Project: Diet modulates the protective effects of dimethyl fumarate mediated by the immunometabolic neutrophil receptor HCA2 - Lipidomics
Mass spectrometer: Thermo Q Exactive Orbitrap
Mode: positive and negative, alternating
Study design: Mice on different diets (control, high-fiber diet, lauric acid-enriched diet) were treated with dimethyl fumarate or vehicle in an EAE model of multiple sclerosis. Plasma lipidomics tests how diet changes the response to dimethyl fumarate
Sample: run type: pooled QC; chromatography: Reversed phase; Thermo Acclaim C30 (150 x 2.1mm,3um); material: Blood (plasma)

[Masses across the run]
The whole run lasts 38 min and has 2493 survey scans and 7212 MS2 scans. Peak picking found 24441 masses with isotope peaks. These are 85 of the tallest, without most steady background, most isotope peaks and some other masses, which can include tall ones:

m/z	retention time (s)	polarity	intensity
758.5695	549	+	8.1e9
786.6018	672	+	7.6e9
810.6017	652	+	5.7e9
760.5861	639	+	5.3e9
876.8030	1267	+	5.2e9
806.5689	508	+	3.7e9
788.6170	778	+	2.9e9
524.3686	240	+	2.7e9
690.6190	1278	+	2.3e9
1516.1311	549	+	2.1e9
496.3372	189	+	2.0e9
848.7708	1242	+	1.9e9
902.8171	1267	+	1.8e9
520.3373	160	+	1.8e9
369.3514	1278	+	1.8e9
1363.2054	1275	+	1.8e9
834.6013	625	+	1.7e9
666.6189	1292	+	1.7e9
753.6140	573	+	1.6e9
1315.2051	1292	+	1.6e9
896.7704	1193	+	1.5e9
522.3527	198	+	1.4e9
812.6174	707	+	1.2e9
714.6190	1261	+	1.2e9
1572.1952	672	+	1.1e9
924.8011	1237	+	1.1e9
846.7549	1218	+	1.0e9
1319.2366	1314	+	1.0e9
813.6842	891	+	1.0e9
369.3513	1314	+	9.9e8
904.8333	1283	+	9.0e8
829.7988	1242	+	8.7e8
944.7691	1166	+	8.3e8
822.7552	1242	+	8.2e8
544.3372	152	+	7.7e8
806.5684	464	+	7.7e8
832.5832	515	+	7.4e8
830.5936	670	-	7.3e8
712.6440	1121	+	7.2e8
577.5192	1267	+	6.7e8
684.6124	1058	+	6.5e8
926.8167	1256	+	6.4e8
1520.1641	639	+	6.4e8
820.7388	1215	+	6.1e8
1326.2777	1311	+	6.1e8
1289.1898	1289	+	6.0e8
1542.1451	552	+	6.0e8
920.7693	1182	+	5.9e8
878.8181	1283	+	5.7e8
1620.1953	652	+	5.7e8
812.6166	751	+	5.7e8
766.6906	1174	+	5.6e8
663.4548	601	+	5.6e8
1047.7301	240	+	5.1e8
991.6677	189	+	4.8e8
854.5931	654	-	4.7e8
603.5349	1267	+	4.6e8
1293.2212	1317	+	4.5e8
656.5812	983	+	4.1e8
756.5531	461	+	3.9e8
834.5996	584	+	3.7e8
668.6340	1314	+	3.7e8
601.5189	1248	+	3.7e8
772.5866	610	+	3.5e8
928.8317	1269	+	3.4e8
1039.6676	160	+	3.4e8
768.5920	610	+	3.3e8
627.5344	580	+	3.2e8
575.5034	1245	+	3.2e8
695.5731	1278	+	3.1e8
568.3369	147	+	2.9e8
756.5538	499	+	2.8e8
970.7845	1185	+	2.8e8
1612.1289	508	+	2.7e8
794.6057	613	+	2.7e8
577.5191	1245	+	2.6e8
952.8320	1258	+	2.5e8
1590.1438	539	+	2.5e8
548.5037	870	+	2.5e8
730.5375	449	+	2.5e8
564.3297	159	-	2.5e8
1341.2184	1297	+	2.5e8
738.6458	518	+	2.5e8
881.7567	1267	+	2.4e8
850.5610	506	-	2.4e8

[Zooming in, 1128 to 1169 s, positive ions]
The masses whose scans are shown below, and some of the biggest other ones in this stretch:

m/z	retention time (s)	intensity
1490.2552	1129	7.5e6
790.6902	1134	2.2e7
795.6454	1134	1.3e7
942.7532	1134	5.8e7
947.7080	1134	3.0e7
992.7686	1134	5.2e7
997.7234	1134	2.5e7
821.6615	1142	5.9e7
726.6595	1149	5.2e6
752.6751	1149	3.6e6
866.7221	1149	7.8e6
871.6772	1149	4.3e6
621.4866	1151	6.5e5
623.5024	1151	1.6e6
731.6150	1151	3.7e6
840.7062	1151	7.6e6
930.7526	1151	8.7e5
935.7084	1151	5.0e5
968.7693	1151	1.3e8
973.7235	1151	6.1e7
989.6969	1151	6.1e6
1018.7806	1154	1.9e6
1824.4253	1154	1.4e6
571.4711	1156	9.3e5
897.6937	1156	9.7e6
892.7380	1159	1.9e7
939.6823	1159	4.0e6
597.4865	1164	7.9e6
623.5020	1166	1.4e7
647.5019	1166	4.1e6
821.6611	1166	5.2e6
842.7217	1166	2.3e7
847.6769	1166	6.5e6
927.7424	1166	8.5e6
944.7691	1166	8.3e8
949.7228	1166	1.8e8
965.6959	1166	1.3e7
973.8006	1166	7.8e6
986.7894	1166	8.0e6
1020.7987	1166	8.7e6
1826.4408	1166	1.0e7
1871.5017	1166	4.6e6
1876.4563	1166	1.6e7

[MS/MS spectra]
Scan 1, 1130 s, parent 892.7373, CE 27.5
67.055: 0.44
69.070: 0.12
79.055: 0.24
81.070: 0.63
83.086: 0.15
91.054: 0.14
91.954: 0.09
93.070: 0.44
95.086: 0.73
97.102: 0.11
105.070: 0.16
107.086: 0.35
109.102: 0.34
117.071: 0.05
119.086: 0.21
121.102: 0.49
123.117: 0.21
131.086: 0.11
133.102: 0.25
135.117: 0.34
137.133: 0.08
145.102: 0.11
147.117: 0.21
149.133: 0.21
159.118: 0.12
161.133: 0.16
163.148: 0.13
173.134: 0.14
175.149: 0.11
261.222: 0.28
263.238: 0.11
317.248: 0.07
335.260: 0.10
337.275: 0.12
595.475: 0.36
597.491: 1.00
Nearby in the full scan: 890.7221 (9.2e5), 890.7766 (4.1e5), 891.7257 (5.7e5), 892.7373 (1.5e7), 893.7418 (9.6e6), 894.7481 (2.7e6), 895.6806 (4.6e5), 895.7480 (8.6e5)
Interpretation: Lipid: TG 54:8 (C57H94O6, [M+NH4]+).
Fragment ions:
- 67.055 C5H7+
- 69.070 C5H9+
- 79.055 C6H7+
- 81.070 C6H9+
- 83.086 C6H11+
- 91.054 C7H7+
- 93.070 C7H9+
- 95.086 C7H11+
- 97.102 C7H13+
- 105.070 C8H9+
- 107.086 C8H11+
- 109.102 C8H13+
- 117.071 C9H9+
- 119.086 C9H11+
- 121.102 C9H13+
- 123.117 C9H15+
- 131.086 C10H11+
- 133.102 C10H13+
- 135.117 C10H15+
- 137.133 C10H17+
- 145.102 C11H13+
- 147.117 C11H15+
- 149.133 C11H17+
- 159.118 C12H15+
- 161.133 C12H17+
- 163.148 C12H19+
- 173.134 C13H17+
- 175.149 C13H19+
- 261.222 C18H29O+
- 263.238 C18H31O+
- 317.248 C21H33O2+
- 335.260 C21H35O3+
- 337.275 C21H37O3+
- 595.475 C39H63O4+
- 597.491 C39H65O4+

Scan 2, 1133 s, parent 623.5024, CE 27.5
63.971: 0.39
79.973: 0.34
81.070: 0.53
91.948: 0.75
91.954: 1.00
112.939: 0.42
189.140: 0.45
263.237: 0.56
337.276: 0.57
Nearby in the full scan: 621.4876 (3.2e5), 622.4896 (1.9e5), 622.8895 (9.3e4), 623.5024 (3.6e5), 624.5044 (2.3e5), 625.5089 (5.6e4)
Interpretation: Ion formula C39H68NaO4+; adduct and structure open. This ion alone may not settle the call. Much of the strong signal is not assigned to this ion.

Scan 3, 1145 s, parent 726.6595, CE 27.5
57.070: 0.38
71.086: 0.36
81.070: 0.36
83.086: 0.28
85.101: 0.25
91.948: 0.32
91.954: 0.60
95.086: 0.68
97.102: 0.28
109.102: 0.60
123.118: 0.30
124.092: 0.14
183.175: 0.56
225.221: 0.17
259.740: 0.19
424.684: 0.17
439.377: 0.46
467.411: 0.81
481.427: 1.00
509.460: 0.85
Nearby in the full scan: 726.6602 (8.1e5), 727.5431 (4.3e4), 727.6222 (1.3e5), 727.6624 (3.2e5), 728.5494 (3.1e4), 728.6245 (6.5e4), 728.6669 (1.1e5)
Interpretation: triacylglycerol; TG 41:0; C44H84O6; [M+NH4]+. Sum composition; the individual chains are not resolved.
Fragment ions:
- 57.070 C4H9+
- 71.086 C5H11+
- 81.070 C6H9+
- 83.086 C6H11+
- 85.101 C6H13+
- 95.086 C7H11+
- 97.102 C7H13+
- 109.102 C8H13+
- 123.118 C9H15+
- 183.175 C12H23O+
- 225.221 C15H29O+
- 439.377 C27H51O4+
- 467.411 C29H55O4+
- 481.427 C30H57O4+
- 509.460 C32H61O4+

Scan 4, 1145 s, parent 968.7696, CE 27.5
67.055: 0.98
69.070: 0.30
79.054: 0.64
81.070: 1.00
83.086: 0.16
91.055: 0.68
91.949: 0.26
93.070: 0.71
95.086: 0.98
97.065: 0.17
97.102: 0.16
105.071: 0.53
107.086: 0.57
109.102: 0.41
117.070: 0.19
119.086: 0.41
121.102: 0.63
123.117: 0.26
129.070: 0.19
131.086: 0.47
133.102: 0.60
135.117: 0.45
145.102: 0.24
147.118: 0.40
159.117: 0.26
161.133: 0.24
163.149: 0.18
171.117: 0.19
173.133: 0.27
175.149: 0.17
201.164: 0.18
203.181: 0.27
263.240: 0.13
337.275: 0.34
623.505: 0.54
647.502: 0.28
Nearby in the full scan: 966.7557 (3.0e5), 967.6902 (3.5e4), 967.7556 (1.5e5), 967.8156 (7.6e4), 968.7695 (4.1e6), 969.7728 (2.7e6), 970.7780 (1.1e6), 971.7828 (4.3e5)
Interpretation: [M+NH4]+ of TG 60:12, C63H98O6 (rule-based lipid annotation). Only the total of carbons and double bonds is known.
Fragment ions:
- 67.055 C5H7+
- 69.070 C5H9+
- 79.054 C6H7+
- 81.070 C6H9+
- 83.086 C6H11+
- 91.055 C7H7+
- 93.070 C7H9+
- 95.086 C7H11+
- 97.065 C6H9O+
- 97.102 C7H13+
- 105.071 C8H9+
- 107.086 C8H11+
- 109.102 C8H13+
- 117.070 C9H9+
- 119.086 C9H11+
- 121.102 C9H13+
- 123.117 C9H15+
- 129.070 C10H9+
- 131.086 C10H11+
- 133.102 C10H13+
- 135.117 C10H15+
- 145.102 C11H13+
- 147.118 C11H15+
- 159.117 C12H15+
- 161.133 C12H17+
- 163.149 C12H19+
- 171.117 C13H15+
- 173.133 C13H17+
- 175.149 C13H19+
- 201.164 C15H21+
- 203.181 C15H23+
- 263.240 C18H31O+
- 337.275 C21H37O3+
- 623.505 C41H67O4+
- 647.502 C43H67O4+

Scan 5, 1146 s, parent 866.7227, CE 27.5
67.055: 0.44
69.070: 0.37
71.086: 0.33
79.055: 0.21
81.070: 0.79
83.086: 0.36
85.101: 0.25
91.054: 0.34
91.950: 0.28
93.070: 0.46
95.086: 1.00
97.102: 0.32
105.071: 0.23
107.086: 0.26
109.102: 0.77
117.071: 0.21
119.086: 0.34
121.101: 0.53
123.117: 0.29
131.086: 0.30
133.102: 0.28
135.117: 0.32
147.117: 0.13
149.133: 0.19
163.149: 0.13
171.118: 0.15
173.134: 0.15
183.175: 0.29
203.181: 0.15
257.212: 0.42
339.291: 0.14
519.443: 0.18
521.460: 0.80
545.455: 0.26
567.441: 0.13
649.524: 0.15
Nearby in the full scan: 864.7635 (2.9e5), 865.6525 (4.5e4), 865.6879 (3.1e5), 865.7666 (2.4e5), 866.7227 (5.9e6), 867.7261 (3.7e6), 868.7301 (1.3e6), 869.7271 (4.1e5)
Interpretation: Level 3: TG 52:7 | C55H92O6 | [M+NH4]+. Sum composition; the individual chains are not resolved.
Fragment ions:
- 67.055 C5H7+
- 69.070 C5H9+
- 71.086 C5H11+
- 79.055 C6H7+
- 81.070 C6H9+
- 83.086 C6H11+
- 85.101 C6H13+
- 91.054 C7H7+
- 93.070 C7H9+
- 95.086 C7H11+
- 97.102 C7H13+
- 105.071 C8H9+
- 107.086 C8H11+
- 109.102 C8H13+
- 117.071 C9H9+
- 119.086 C9H11+
- 121.101 C9H13+
- 123.117 C9H15+
- 131.086 C10H11+
- 133.102 C10H13+
- 135.117 C10H15+
- 147.117 C11H15+
- 149.133 C11H17+
- 163.149 C12H19+
- 171.118 C13H15+
- 173.134 C13H17+
- 183.175 C12H23O+
- 203.181 C15H23+
- 257.212 C15H29O3+
- 339.291 C21H39O3+
- 519.443 C33H59O4+
- 521.460 C33H61O4+
- 545.455 C35H61O4+
- 567.441 C37H59O4+
- 649.524 C43H69O4+

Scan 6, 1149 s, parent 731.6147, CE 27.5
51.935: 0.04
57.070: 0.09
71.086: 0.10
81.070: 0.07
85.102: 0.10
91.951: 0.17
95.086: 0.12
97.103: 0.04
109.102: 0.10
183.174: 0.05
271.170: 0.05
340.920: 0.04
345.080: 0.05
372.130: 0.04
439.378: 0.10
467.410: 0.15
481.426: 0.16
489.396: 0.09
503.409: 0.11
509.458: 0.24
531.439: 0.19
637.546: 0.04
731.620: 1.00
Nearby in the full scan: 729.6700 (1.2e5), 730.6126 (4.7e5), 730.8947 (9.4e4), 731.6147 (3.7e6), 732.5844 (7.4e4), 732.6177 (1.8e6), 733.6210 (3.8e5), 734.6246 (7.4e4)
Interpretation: Appears at about the same time as scan 3, and together they fit one molecule, C44H84O6, as [M+NH4]+ there and [M+Na]+ here. So this ion is probably C44H84NaO6+.
Fragment ions:
- 57.070 C4H9+
- 71.086 C5H11+
- 81.070 C6H9+
- 85.102 C6H13+
- 95.086 C7H11+
- 97.103 C7H13+
- 109.102 C8H13+
- 183.174 C12H23O+
- 489.396 C29H54NaO4+
- 503.409 C30H56NaO4+
- 531.439 C32H60NaO4+
- 637.546 C39H73O6+ (loss of C5H11Na)
- 731.620 C44H84NaO6+ precursor

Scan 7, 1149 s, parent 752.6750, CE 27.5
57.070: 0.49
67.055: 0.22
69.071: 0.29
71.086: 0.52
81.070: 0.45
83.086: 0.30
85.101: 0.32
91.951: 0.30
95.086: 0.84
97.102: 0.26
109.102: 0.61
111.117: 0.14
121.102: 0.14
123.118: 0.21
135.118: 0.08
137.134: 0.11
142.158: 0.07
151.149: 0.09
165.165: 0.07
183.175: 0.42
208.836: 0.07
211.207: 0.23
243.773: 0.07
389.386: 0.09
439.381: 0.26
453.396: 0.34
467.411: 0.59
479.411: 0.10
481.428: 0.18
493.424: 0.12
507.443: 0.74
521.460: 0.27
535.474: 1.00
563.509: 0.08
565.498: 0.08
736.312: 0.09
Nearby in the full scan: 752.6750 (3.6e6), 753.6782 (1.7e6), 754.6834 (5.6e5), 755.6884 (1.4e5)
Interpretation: Lipid: TG 43:1 (C46H86O6, [M+NH4]+). Sum composition; the individual chains are not resolved.
Fragment ions:
- 57.070 C4H9+
- 67.055 C5H7+
- 69.071 C5H9+
- 71.086 C5H11+
- 81.070 C6H9+
- 83.086 C6H11+
- 85.101 C6H13+
- 95.086 C7H11+
- 97.102 C7H13+
- 109.102 C8H13+
- 111.117 C8H15+
- 121.102 C9H13+
- 123.118 C9H15+
- 135.118 C10H15+
- 137.134 C10H17+
- 151.149 C11H19+
- 165.165 C12H21+
- 183.175 C12H23O+
- 211.207 C14H27O+
- 439.381 C27H51O4+
- 453.396 C28H53O4+
- 467.411 C29H55O4+
- 479.411 C30H55O4+
- 481.428 C30H57O4+
- 493.424 C31H57O4+
- 507.443 C32H59O4+
- 521.460 C33H61O4+
- 535.474 C34H63O4+
- 563.509 C36H67O4+

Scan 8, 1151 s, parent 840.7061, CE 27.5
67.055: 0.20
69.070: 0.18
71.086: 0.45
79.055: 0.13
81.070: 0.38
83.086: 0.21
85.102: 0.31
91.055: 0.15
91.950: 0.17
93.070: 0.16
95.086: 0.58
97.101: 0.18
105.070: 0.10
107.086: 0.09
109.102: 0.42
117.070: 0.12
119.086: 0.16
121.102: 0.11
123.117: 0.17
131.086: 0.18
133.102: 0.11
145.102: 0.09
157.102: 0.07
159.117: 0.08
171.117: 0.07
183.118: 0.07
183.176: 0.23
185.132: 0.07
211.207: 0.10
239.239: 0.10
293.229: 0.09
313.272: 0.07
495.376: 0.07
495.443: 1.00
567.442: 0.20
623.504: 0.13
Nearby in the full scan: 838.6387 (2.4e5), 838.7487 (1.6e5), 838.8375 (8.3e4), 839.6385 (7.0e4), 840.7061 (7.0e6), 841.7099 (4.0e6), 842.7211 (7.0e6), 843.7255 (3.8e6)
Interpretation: triacylglycerol; TG 50:6; C53H90O6; [M+NH4]+. Sum composition; the individual chains are not resolved.
Fragment ions:
- 67.055 C5H7+
- 69.070 C5H9+
- 71.086 C5H11+
- 79.055 C6H7+
- 81.070 C6H9+
- 83.086 C6H11+
- 85.102 C6H13+
- 91.055 C7H7+
- 93.070 C7H9+
- 95.086 C7H11+
- 97.101 C7H13+
- 105.070 C8H9+
- 107.086 C8H11+
- 109.102 C8H13+
- 117.070 C9H9+
- 119.086 C9H11+
- 121.102 C9H13+
- 123.117 C9H15+
- 131.086 C10H11+
- 133.102 C10H13+
- 145.102 C11H13+
- 157.102 C12H13+
- 159.117 C12H15+
- 171.117 C13H15+
- 183.118 C14H15+
- 183.176 C12H23O+
- 185.132 C14H17+
- 211.207 C14H27O+
- 239.239 C16H31O+
- 293.229 C22H29+
- 495.443 C31H59O4+
- 567.442 C37H59O4+
- 623.504 C41H67O4+

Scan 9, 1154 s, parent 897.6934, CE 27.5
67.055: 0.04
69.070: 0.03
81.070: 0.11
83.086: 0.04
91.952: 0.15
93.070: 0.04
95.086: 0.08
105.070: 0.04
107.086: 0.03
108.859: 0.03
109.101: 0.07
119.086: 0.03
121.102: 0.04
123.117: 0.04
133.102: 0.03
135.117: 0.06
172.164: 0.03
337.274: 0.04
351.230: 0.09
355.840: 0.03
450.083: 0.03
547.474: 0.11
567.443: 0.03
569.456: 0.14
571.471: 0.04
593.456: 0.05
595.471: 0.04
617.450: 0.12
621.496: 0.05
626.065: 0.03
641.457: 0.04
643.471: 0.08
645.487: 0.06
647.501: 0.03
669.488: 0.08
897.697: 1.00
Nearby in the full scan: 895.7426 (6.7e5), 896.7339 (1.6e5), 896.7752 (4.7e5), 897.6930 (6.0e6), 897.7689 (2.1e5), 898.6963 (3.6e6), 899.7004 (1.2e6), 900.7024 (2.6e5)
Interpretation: This mass peaks at the same time as that of scan 1, and the two masses fit one molecule, C57H94O6, as [M+NH4]+ there and [M+Na]+ here. So this ion is probably C57H94NaO6+.
Fragment ions:
- 67.055 C5H7+
- 69.070 C5H9+
- 81.070 C6H9+
- 83.086 C6H11+
- 93.070 C7H9+
- 95.086 C7H11+
- 105.070 C8H9+
- 107.086 C8H11+
- 109.101 C8H13+
- 119.086 C9H11+
- 121.102 C9H13+
- 123.117 C9H15+
- 133.102 C10H13+
- 135.117 C10H15+
- 351.230 C22H32NaO2+
- 641.457 C41H62NaO4+
- 669.488 C43H66NaO4+
- 897.697 C57H94NaO6+ precursor

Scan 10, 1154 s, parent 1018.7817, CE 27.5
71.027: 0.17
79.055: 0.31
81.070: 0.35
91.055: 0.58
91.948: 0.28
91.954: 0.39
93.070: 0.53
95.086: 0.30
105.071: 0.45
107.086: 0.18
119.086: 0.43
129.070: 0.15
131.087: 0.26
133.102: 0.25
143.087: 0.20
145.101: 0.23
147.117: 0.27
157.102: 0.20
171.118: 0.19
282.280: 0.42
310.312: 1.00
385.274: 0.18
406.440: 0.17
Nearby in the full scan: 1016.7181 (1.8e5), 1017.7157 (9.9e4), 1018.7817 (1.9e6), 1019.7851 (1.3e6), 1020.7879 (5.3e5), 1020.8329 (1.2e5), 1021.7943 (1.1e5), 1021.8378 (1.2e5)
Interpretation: Ion formula C67H104NO6+; adduct and structure open. Class: Glycerolipids. A better scan would help confirm this.
Fragment ions:
- 79.055 C6H7+
- 81.070 C6H9+
- 91.055 C7H7+
- 93.070 C7H9+
- 95.086 C7H11+
- 105.071 C8H9+
- 107.086 C8H11+
- 119.086 C9H11+
- 129.070 C10H9+
- 131.087 C10H11+
- 133.102 C10H13+
- 143.087 C11H11+
- 145.101 C11H13+
- 147.117 C11H15+
- 157.102 C12H13+
- 171.118 C13H15+
- 282.280 C18H36NO+
- 310.312 C20H40NO+
- 385.274 C25H37O3+
- 406.440 C28H56N+

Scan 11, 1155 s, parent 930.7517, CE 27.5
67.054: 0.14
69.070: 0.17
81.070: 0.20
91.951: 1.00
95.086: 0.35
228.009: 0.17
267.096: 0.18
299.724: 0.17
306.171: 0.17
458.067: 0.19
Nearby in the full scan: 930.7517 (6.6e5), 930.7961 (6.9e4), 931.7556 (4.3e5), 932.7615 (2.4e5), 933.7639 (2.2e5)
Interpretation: Tentative composition C60H100NO6+. A better scan would help confirm this. Much of the strong signal is not assigned to this ion.

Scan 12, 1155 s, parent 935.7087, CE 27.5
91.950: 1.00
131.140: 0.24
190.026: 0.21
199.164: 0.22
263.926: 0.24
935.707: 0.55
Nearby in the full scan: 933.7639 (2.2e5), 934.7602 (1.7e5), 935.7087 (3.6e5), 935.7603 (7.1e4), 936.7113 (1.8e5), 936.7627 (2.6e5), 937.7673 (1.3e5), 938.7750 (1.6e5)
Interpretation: Tentative composition C60H96NaO6+. This ion alone may not settle the call. Much of the strong signal is not assigned to this ion.

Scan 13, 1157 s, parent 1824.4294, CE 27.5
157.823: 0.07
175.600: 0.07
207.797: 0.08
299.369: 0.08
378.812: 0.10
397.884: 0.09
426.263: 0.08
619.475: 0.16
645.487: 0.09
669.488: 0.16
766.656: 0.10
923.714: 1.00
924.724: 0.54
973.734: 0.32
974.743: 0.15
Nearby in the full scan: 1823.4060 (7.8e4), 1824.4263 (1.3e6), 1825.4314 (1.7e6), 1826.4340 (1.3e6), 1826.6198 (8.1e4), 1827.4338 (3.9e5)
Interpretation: Tentative composition C118H192NaO12+. This ion alone may not settle the call. Much of the strong signal is not assigned to this ion.

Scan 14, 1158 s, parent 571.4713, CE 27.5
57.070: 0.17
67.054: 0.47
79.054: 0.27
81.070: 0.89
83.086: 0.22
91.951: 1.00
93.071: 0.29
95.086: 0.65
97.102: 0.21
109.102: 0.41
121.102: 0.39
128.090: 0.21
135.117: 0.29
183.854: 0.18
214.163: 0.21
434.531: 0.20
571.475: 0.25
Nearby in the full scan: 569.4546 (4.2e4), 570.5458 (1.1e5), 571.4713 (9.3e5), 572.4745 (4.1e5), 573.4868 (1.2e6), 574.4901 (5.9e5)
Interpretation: Tentative composition C35H64NaO4+. This ion alone may not settle the call.
Fragment ions:
- 57.070 C4H9+
- 67.054 C5H7+
- 79.054 C6H7+
- 81.070 C6H9+
- 83.086 C6H11+
- 93.071 C7H9+
- 95.086 C7H11+
- 97.102 C7H13+
- 109.102 C8H13+
- 121.102 C9H13+
- 135.117 C10H15+
- 571.475 C35H64NaO4+ precursor

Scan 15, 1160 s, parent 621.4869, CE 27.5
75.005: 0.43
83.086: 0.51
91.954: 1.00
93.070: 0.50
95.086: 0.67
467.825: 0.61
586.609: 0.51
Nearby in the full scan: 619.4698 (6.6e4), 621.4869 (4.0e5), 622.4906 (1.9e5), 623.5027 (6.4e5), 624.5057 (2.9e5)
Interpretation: Tentative composition C41H65O4+. A better scan would help confirm this. Much of the strong signal is not assigned to this ion.

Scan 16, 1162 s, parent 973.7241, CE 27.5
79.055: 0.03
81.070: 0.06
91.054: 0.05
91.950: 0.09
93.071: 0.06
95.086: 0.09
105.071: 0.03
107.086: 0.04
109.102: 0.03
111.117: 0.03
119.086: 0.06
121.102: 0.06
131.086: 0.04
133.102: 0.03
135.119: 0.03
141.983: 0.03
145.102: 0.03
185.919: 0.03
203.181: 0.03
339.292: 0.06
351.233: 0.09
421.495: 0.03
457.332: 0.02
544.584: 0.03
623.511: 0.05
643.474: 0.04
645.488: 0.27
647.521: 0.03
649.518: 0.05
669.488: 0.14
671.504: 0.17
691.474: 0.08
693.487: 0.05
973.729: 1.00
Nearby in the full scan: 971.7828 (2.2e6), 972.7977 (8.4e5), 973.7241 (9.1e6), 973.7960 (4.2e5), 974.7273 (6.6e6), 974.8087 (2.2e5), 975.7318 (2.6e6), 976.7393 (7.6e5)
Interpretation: This mass peaks at the same time as that of scan 4, and together they fit one molecule, C63H98O6, as [M+NH4]+ there and [M+Na]+ here. The ion is then C63H98NaO6+.
Fragment ions:
- 79.055 C6H7+
- 81.070 C6H9+
- 91.054 C7H7+
- 93.071 C7H9+
- 95.086 C7H11+
- 105.071 C8H9+
- 107.086 C8H11+
- 109.102 C8H13+
- 111.117 C8H15+
- 119.086 C9H11+
- 121.102 C9H13+
- 131.086 C10H11+
- 133.102 C10H13+
- 145.102 C11H13+
- 203.181 C15H23+
- 339.292 C21H39O3+
- 973.729 C63H98NaO6+ precursor

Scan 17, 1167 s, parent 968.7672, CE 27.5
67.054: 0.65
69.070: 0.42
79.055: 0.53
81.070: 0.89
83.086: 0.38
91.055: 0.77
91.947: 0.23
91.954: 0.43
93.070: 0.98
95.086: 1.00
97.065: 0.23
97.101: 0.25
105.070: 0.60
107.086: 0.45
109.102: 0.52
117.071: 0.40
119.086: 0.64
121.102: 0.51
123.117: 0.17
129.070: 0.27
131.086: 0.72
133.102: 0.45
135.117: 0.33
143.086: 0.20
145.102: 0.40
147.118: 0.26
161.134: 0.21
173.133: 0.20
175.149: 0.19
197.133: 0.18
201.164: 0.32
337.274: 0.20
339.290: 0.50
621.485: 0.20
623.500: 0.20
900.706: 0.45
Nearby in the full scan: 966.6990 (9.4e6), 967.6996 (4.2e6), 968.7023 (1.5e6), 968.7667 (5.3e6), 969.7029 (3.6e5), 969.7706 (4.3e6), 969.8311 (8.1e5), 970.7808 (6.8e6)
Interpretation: Ion formula C63H102NO6+; adduct and structure open. Class: Glycerolipids.
Fragment ions:
- 67.054 C5H7+
- 69.070 C5H9+
- 79.055 C6H7+
- 81.070 C6H9+
- 83.086 C6H11+
- 91.055 C7H7+
- 93.070 C7H9+
- 95.086 C7H11+
- 97.065 C6H9O+
- 97.101 C7H13+
- 105.070 C8H9+
- 107.086 C8H11+
- 109.102 C8H13+
- 117.071 C9H9+
- 119.086 C9H11+
- 121.102 C9H13+
- 123.117 C9H15+
- 129.070 C10H9+
- 131.086 C10H11+
- 133.102 C10H13+
- 135.117 C10H15+
- 143.086 C11H11+
- 145.102 C11H13+
- 147.118 C11H15+
- 161.134 C12H17+
- 173.133 C13H17+
- 175.149 C13H19+
- 197.133 C15H17+
- 201.164 C15H21+
- 337.274 C21H37O3+
- 339.290 C21H39O3+
- 900.706 C58H94NO6+ (loss of C5H8)

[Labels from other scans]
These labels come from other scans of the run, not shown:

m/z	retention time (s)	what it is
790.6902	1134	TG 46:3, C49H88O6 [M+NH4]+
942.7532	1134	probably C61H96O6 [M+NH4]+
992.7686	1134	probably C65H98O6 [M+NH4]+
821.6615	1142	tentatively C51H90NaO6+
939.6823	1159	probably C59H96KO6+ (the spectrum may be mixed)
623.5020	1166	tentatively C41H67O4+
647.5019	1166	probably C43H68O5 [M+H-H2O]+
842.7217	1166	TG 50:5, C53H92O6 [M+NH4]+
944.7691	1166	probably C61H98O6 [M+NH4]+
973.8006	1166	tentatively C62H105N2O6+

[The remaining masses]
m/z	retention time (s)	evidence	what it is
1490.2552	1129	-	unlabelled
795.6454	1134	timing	probably [M+Na]+ of the molecule that gives 790.6902 (TG 46:3)
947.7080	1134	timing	probably [M+Na]+ of the molecule that gives 942.7532 (C61H96O6)
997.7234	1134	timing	probably [M+Na]+ of the molecule that gives 992.7686 (C65H98O6)
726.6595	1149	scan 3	TG 41:0, C44H84O6 [M+NH4]+
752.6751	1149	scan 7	TG 43:1, C46H86O6 [M+NH4]+
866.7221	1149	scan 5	TG 52:7, C55H92O6 [M+NH4]+
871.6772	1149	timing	probably [M+Na]+ of the molecule that gives 866.7221 (TG 52:7)
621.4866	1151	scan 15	tentatively C41H65O4+ (the spectrum may be mixed)
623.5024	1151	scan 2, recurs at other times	probably C39H68NaO4+ (the spectrum may be mixed) (perhaps background, or a peak's tail)
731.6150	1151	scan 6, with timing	probably [M+Na]+ of the molecule that gives 726.6595 (TG 41:0)
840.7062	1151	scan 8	TG 50:6, C53H90O6 [M+NH4]+
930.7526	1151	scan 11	tentatively C60H100NO6+ (the spectrum may be mixed)
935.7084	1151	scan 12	tentatively C60H96NaO6+ (the spectrum may be mixed)
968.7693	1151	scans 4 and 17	TG 60:12, C63H98O6 [M+NH4]+
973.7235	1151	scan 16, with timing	probably [M+Na]+ of the molecule that gives 968.7693 (TG 60:12)
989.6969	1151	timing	probably [M+K]+ of the molecule that gives 968.7693 (TG 60:12)
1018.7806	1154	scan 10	probably C67H104NO6+
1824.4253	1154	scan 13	tentatively C118H192NaO12+ (the spectrum may be mixed)
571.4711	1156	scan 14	tentatively C35H64NaO4+
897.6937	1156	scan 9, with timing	probably [M+Na]+ of the molecule that gives 892.7380 (TG 54:8)
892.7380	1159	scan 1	TG 54:8, C57H94O6 [M+NH4]+
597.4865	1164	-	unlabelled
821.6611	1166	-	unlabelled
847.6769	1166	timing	probably [M+Na]+ of the molecule that gives 842.7217 (TG 50:5)
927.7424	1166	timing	probably [M+H]+ of the molecule that gives 944.7691 (C61H98O6)
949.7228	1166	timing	probably [M+Na]+ of the molecule that gives 944.7691 (C61H98O6)
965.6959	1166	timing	probably [M+K]+ of the molecule that gives 944.7691 (C61H98O6)
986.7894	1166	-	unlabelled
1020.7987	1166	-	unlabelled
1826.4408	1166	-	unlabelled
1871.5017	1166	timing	probably [2M+NH4]+ of the molecule that gives 944.7691 (C61H98O6)
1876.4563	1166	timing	probably [2M+Na]+ of the molecule that gives 944.7691 (C61H98O6)

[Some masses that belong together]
- At 1134 s, 2 masses probably come from one molecule, TG 46:3 (C49H88O6): 790.6902 [M+NH4]+ and 795.6454 [M+Na]+.
- At 1134 s, 2 masses probably come from one molecule, C61H96O6: 942.7532 [M+NH4]+ and 947.7080 [M+Na]+.
- At 1134 s, 2 masses probably come from one molecule, C65H98O6: 992.7686 [M+NH4]+ and 997.7234 [M+Na]+.
- At 1149 s, 2 masses probably come from one molecule, TG 52:7 (C55H92O6): 866.7221 [M+NH4]+ and 871.6772 [M+Na]+.
- At 1149 s, 2 masses probably come from one molecule, TG 41:0 (C44H84O6): 726.6595 [M+NH4]+ and 731.6150 [M+Na]+.
- At 1151 s, 3 masses probably come from one molecule, TG 60:12 (C63H98O6): 968.7693 [M+NH4]+, 973.7235 [M+Na]+ and 989.6969 [M+K]+.
- At 1159 s, 2 masses probably come from one molecule, TG 54:8 (C57H94O6): 892.7380 [M+NH4]+ and 897.6937 [M+Na]+.
- At 1166 s, 2 masses probably come from one molecule, TG 50:5 (C53H92O6): 842.7217 [M+NH4]+ and 847.6769 [M+Na]+.
- At 1166 s, 6 masses probably come from one molecule, C61H98O6: 944.7691 [M+NH4]+, 927.7424 [M+H]+, 949.7228 [M+Na]+, 965.6959 [M+K]+, 1876.4563 [2M+Na]+ and 1871.5017 [2M+NH4]+.